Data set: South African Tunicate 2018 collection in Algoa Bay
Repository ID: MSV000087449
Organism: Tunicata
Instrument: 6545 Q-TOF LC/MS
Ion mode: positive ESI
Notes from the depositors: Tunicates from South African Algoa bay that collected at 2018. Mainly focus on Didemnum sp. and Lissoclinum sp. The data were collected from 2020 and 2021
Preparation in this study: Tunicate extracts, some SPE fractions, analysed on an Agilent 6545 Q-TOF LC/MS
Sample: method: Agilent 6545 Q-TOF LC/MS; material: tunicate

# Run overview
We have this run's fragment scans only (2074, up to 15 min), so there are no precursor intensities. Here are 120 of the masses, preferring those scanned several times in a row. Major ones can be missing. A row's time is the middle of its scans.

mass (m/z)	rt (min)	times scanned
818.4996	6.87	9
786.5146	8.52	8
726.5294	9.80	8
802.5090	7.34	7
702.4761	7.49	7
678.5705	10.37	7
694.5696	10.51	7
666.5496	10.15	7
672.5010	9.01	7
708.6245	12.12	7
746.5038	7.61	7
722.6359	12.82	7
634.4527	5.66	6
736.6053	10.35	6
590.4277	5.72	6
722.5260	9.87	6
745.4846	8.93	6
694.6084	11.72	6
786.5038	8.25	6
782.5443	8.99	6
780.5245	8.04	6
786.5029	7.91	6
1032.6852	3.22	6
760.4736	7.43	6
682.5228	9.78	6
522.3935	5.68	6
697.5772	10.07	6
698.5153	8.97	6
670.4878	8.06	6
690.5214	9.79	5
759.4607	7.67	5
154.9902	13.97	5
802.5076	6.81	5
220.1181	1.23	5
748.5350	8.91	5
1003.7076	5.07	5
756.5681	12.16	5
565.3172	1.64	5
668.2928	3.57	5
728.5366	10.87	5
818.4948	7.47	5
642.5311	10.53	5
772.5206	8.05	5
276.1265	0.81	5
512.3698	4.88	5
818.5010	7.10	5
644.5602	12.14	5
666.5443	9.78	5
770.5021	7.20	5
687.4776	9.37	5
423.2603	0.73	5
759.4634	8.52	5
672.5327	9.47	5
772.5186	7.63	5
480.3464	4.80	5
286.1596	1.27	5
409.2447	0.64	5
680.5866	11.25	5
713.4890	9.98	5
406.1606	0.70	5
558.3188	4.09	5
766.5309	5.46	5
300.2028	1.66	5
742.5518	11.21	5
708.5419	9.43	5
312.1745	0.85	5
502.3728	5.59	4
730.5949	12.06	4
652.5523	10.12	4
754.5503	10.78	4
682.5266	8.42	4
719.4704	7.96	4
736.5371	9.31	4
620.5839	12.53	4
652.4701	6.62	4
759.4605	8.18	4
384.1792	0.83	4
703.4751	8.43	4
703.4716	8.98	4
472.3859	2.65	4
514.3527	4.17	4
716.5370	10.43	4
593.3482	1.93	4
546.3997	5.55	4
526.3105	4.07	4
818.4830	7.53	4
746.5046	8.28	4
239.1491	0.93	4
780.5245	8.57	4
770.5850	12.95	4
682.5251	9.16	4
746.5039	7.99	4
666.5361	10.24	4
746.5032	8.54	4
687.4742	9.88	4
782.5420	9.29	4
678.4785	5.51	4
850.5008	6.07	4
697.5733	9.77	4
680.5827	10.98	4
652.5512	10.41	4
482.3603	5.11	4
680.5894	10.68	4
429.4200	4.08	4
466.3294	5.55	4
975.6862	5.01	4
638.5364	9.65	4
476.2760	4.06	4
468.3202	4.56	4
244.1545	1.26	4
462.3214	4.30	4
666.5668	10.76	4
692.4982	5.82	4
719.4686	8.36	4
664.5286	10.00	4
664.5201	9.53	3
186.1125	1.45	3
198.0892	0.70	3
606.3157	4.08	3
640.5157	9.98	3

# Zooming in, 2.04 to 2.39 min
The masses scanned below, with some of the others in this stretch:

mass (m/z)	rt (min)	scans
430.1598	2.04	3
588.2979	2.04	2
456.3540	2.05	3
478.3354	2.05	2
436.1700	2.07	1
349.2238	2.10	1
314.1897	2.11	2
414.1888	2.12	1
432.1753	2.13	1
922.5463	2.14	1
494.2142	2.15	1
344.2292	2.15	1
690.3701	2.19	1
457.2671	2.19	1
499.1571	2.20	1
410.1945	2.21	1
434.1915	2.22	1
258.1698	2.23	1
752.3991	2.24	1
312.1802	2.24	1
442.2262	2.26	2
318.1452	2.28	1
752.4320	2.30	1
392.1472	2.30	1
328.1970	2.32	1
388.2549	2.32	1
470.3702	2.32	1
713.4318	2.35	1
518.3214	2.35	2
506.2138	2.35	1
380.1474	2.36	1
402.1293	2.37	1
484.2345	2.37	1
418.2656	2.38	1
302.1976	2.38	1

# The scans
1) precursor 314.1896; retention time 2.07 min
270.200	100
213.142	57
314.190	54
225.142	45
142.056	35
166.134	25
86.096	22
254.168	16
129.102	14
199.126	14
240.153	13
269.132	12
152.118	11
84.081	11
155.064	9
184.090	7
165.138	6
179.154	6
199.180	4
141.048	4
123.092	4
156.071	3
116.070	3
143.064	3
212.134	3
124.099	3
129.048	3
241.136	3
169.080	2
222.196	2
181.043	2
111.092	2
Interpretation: Neutral losses: CO2 to 270.200, C2H7N to 269.132, C2H4O2 to 254.168. Small ions: 165.138 C10H17N2+, 86.096 C5H12N+, 84.081 C5H10N+. Candidate ion formulas, none certain: C15H28N3O2S+ 0.28.

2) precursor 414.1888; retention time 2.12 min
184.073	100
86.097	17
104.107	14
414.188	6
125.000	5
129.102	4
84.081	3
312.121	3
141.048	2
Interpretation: A weak lead: LPC 8:1;O2, C16H32NO9P, [M+H]+. Estimated probability 0.80.
Fragment ions:
  86.097 C5H12N+
  104.107 C5H14NO+
  125.000 C2H6O4P+
  414.188 precursor

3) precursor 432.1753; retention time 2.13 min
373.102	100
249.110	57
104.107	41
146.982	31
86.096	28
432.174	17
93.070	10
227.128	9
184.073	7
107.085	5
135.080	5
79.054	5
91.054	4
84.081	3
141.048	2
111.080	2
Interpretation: A weak lead: LPC 9:2;O, C17H32NO8P, [M+Na]+. Estimated probability 0.62.
Fragment ions:
  79.054 C6H7+
  86.096 C5H12N+
  93.070 C7H9+
  104.107 C5H14NO+
  107.085 C8H11+
  135.080 C9H11O+
  146.982 C2H5NaO4P+
  227.128 C12H19O4+
  249.110 C12H18NaO4+
  373.102 C14H23NaO8P+ loss of C3H9N
  432.174 precursor

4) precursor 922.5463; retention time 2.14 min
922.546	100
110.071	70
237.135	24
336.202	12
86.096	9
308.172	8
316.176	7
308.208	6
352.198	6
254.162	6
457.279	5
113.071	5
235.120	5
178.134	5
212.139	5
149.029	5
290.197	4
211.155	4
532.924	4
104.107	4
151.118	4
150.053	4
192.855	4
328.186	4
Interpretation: Small ions: 113.071 C5H9N2O+, 104.107 C5H14NO+, 86.096 C5H12N+.

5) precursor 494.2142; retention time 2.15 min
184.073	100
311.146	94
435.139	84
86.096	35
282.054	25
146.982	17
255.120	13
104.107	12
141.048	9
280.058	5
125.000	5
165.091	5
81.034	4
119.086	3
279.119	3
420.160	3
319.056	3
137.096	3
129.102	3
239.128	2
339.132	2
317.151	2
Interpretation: Neutral losses: C3H9N to 435.139. Small ions: 104.107 C5H14NO+, 86.096 C5H12N+.

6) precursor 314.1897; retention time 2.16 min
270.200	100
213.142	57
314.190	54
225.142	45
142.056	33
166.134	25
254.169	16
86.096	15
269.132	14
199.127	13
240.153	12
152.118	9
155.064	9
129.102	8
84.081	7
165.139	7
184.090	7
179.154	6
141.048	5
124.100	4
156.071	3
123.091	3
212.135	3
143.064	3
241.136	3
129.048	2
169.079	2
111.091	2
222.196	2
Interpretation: Neutral losses: CO2 to 270.200, C2H7N to 269.132, C2H4O2 to 254.169. Small ions: 165.139 C10H17N2+, 86.096 C5H12N+, 84.081 C5H10N+. Candidate ion formulas, none certain: C15H28N3O2S+ 0.30.

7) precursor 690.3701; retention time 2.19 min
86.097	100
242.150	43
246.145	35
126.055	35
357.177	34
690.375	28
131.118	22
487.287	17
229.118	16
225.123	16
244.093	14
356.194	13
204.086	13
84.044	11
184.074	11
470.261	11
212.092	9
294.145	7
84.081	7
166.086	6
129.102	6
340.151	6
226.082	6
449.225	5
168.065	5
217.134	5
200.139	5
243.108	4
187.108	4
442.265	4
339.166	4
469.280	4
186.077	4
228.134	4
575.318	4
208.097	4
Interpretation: Small ions: 86.097 C5H12N+, 84.081 C5H10N+, 84.044 C4H6NO+.

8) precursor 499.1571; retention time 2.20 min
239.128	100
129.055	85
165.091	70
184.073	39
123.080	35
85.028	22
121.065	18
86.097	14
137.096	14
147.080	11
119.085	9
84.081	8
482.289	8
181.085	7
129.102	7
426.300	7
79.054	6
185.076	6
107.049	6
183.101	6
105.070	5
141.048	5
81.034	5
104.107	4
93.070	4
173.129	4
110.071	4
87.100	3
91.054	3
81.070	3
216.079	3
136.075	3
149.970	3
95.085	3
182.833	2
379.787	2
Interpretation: Small ions: 119.085 C9H11+, 107.049 C7H7O+, 105.070 C8H9+, 86.097 C5H12N+, 85.028 C4H5O2+, 84.081 C5H10N+, 79.054 C6H7+.

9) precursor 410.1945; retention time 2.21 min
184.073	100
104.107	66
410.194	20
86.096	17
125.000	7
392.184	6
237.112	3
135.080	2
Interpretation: Comes out with scan 3, and the two masses fit one molecule, C17H32NO8P, as [M+Na]+ there and [M+H]+ here. Going by this scan only: A weak lead: LPC 9:1;O2, C17H34NO9P, [M+H-H2O]+. Estimated probability 0.57.
Fragment ions:
  86.096 C5H12N+
  104.107 C5H14NO+
  125.000 C2H6O4P+
  392.184 C17H31NO7P+ loss of H2O
  410.194 precursor

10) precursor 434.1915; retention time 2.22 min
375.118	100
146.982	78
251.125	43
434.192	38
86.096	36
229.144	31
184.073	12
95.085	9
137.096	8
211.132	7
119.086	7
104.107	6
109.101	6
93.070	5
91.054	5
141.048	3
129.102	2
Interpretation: A weak lead: LPC 9:1;O, C17H34NO8P, [M+Na]+. Estimated probability 0.62.
Fragment ions:
  86.096 C5H12N+
  91.054 C7H7+
  93.070 C7H9+
  95.085 C7H11+
  104.107 C5H14NO+
  109.101 C8H13+
  119.086 C9H11+
  137.096 C9H13O+
  146.982 C2H5NaO4P+
  211.132 C12H19O3+
  229.144 C12H21O4+
  251.125 C12H20NaO4+
  375.118 C14H25NaO8P+ loss of C3H9N
  434.192 precursor

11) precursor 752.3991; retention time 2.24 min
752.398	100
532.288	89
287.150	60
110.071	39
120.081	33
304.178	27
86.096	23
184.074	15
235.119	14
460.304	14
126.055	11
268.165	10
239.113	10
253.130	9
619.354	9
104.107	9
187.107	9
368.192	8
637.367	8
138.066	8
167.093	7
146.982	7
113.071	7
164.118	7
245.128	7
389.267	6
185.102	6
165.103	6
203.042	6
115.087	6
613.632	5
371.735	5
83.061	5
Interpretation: Small ions: 120.081 C8H10N+, 115.087 C5H11N2O+, 113.071 C5H9N2O+, 104.107 C5H14NO+, 86.096 C5H12N+, 83.061 C4H7N2+.

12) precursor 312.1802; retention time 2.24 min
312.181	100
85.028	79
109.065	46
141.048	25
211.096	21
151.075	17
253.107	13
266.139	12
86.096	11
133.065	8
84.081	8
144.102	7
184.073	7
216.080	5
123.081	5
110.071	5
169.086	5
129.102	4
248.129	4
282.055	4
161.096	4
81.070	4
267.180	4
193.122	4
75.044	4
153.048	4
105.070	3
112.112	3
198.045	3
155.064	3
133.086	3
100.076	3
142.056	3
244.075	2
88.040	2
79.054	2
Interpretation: Ion formula probably C16H26NO5+. Estimated probability 0.60.
Fragment ions:
  75.044 C3H7O2+
  81.070 C6H9+
  84.081 C5H10N+
  85.028 C4H5O2+
  86.096 C5H12N+
  105.070 C8H9+
  109.065 C7H9O+
  112.112 C7H14N+
  123.081 C8H11O+
  133.065 C9H9O+
  144.102 C7H14NO2+
  151.075 C9H11O2+
  161.096 C11H13O+
  169.086 C9H13O3+
  193.122 C12H17O2+
  211.096 C11H15O4+
  248.129 C14H18NO3+
  253.107 C13H17O5+ loss of C3H9N
  266.139 C14H20NO4+ loss of C2H6O
  312.181 precursor

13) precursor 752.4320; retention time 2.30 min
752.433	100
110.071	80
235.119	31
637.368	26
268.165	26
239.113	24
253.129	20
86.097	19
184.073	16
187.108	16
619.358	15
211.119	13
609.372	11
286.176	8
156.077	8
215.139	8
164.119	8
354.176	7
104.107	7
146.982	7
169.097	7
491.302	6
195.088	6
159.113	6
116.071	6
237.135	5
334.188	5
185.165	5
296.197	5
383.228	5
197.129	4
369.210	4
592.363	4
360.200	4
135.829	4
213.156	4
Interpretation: Small ions: 116.071 C5H10NO2+, 104.107 C5H14NO+, 86.097 C5H12N+.

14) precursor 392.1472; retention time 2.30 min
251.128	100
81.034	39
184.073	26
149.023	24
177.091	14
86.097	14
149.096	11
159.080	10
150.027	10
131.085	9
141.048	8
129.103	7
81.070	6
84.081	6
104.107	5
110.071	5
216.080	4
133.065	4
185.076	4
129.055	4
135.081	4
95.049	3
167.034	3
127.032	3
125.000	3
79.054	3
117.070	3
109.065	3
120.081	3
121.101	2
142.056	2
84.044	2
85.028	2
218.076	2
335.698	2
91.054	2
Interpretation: Neutral losses: C2H8NO4P to 251.128. Small ions: 149.096 C10H13O+, 131.085 C10H11+, 129.103 C6H13N2O+, 104.107 C5H14NO+, 86.097 C5H12N+, 84.081 C5H10N+, 81.070 C6H9+.

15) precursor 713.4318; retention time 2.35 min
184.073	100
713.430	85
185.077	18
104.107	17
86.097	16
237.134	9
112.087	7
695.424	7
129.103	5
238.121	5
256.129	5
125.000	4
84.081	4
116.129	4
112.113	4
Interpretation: Small ions: 129.103 C6H13N2O+, 104.107 C5H14NO+, 86.097 C5H12N+.

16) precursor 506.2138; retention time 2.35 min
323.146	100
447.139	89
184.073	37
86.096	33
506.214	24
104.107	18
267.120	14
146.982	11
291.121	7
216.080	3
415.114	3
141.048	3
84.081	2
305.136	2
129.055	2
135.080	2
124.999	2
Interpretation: Ion formula probably C20H38NNaO10P+. Estimated probability 0.57. Likely class: Glycerophospholipids.
Fragment ions:
  86.096 C5H12N+
  104.107 C5H14NO+
  146.982 C2H5NaO4P+
  267.120 C12H20NaO5+
  323.146 C15H24NaO6+
  447.139 C17H29NaO10P+ loss of C3H9N
  506.214 precursor

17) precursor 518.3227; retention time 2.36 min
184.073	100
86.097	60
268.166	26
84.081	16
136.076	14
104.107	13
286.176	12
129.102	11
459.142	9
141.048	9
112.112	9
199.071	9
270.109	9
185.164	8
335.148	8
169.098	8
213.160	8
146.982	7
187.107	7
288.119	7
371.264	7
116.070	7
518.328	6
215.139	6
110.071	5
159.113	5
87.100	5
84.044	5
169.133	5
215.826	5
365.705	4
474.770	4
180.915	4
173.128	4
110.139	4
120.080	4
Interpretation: Small ions: 116.070 C5H10NO2+, 112.112 C7H14N+, 104.107 C5H14NO+, 86.097 C5H12N+, 84.081 C5H10N+, 84.044 C4H6NO+. Candidate ion formulas, none certain: C28H44N3O6+ 0.12.

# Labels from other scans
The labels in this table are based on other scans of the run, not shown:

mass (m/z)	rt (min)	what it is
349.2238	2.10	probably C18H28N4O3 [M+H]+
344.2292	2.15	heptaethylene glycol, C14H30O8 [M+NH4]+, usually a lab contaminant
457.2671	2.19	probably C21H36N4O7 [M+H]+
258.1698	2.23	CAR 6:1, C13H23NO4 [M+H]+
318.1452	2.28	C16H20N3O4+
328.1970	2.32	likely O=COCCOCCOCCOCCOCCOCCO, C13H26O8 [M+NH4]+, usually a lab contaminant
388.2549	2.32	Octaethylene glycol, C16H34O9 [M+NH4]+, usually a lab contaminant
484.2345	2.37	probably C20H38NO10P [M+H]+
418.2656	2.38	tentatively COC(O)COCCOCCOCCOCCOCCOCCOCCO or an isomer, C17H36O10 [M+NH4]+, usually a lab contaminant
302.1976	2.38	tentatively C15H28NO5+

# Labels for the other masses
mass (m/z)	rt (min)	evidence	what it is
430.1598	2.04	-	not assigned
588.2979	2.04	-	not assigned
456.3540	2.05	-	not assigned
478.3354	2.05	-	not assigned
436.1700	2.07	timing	probably [M+Na]+ of the molecule that gives 414.1888 (tentatively LPC 8:1;O2)
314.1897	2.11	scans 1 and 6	not assigned
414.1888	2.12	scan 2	tentatively LPC 8:1;O2, C16H32NO9P [M+H]+
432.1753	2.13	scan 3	tentatively LPC 9:2;O, C17H32NO8P [M+Na]+
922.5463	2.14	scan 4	not assigned
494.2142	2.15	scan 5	not assigned
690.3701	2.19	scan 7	not assigned
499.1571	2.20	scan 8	not assigned
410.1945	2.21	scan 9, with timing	tentatively LPC 9:1;O2, C17H34NO9P [M+H-H2O]+, though it may just be [M+H]+ of the molecule that gives 432.1753 (tentatively LPC 9:2;O)
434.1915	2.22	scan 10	tentatively LPC 9:1;O, C17H34NO8P [M+Na]+
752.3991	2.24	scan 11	not assigned
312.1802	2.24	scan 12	tentatively C16H26NO5+
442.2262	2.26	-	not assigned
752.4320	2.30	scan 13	not assigned
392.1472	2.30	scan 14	not assigned
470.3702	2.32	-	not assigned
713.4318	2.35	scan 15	not assigned
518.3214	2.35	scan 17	not assigned
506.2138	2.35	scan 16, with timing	probably [M+Na]+ of the molecule that gives 484.2345 (C20H38NO10P)
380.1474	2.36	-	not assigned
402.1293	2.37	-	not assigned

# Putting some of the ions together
- At 2.12 min, 2 masses probably come from one molecule, tentatively LPC 8:1;O2 (C16H32NO9P): 414.1888 [M+H]+ and 436.1700 [M+Na]+.
- At 2.37 min, 2 masses probably come from one molecule, C20H38NO10P: 484.2345 [M+H]+ and 506.2138 [M+Na]+.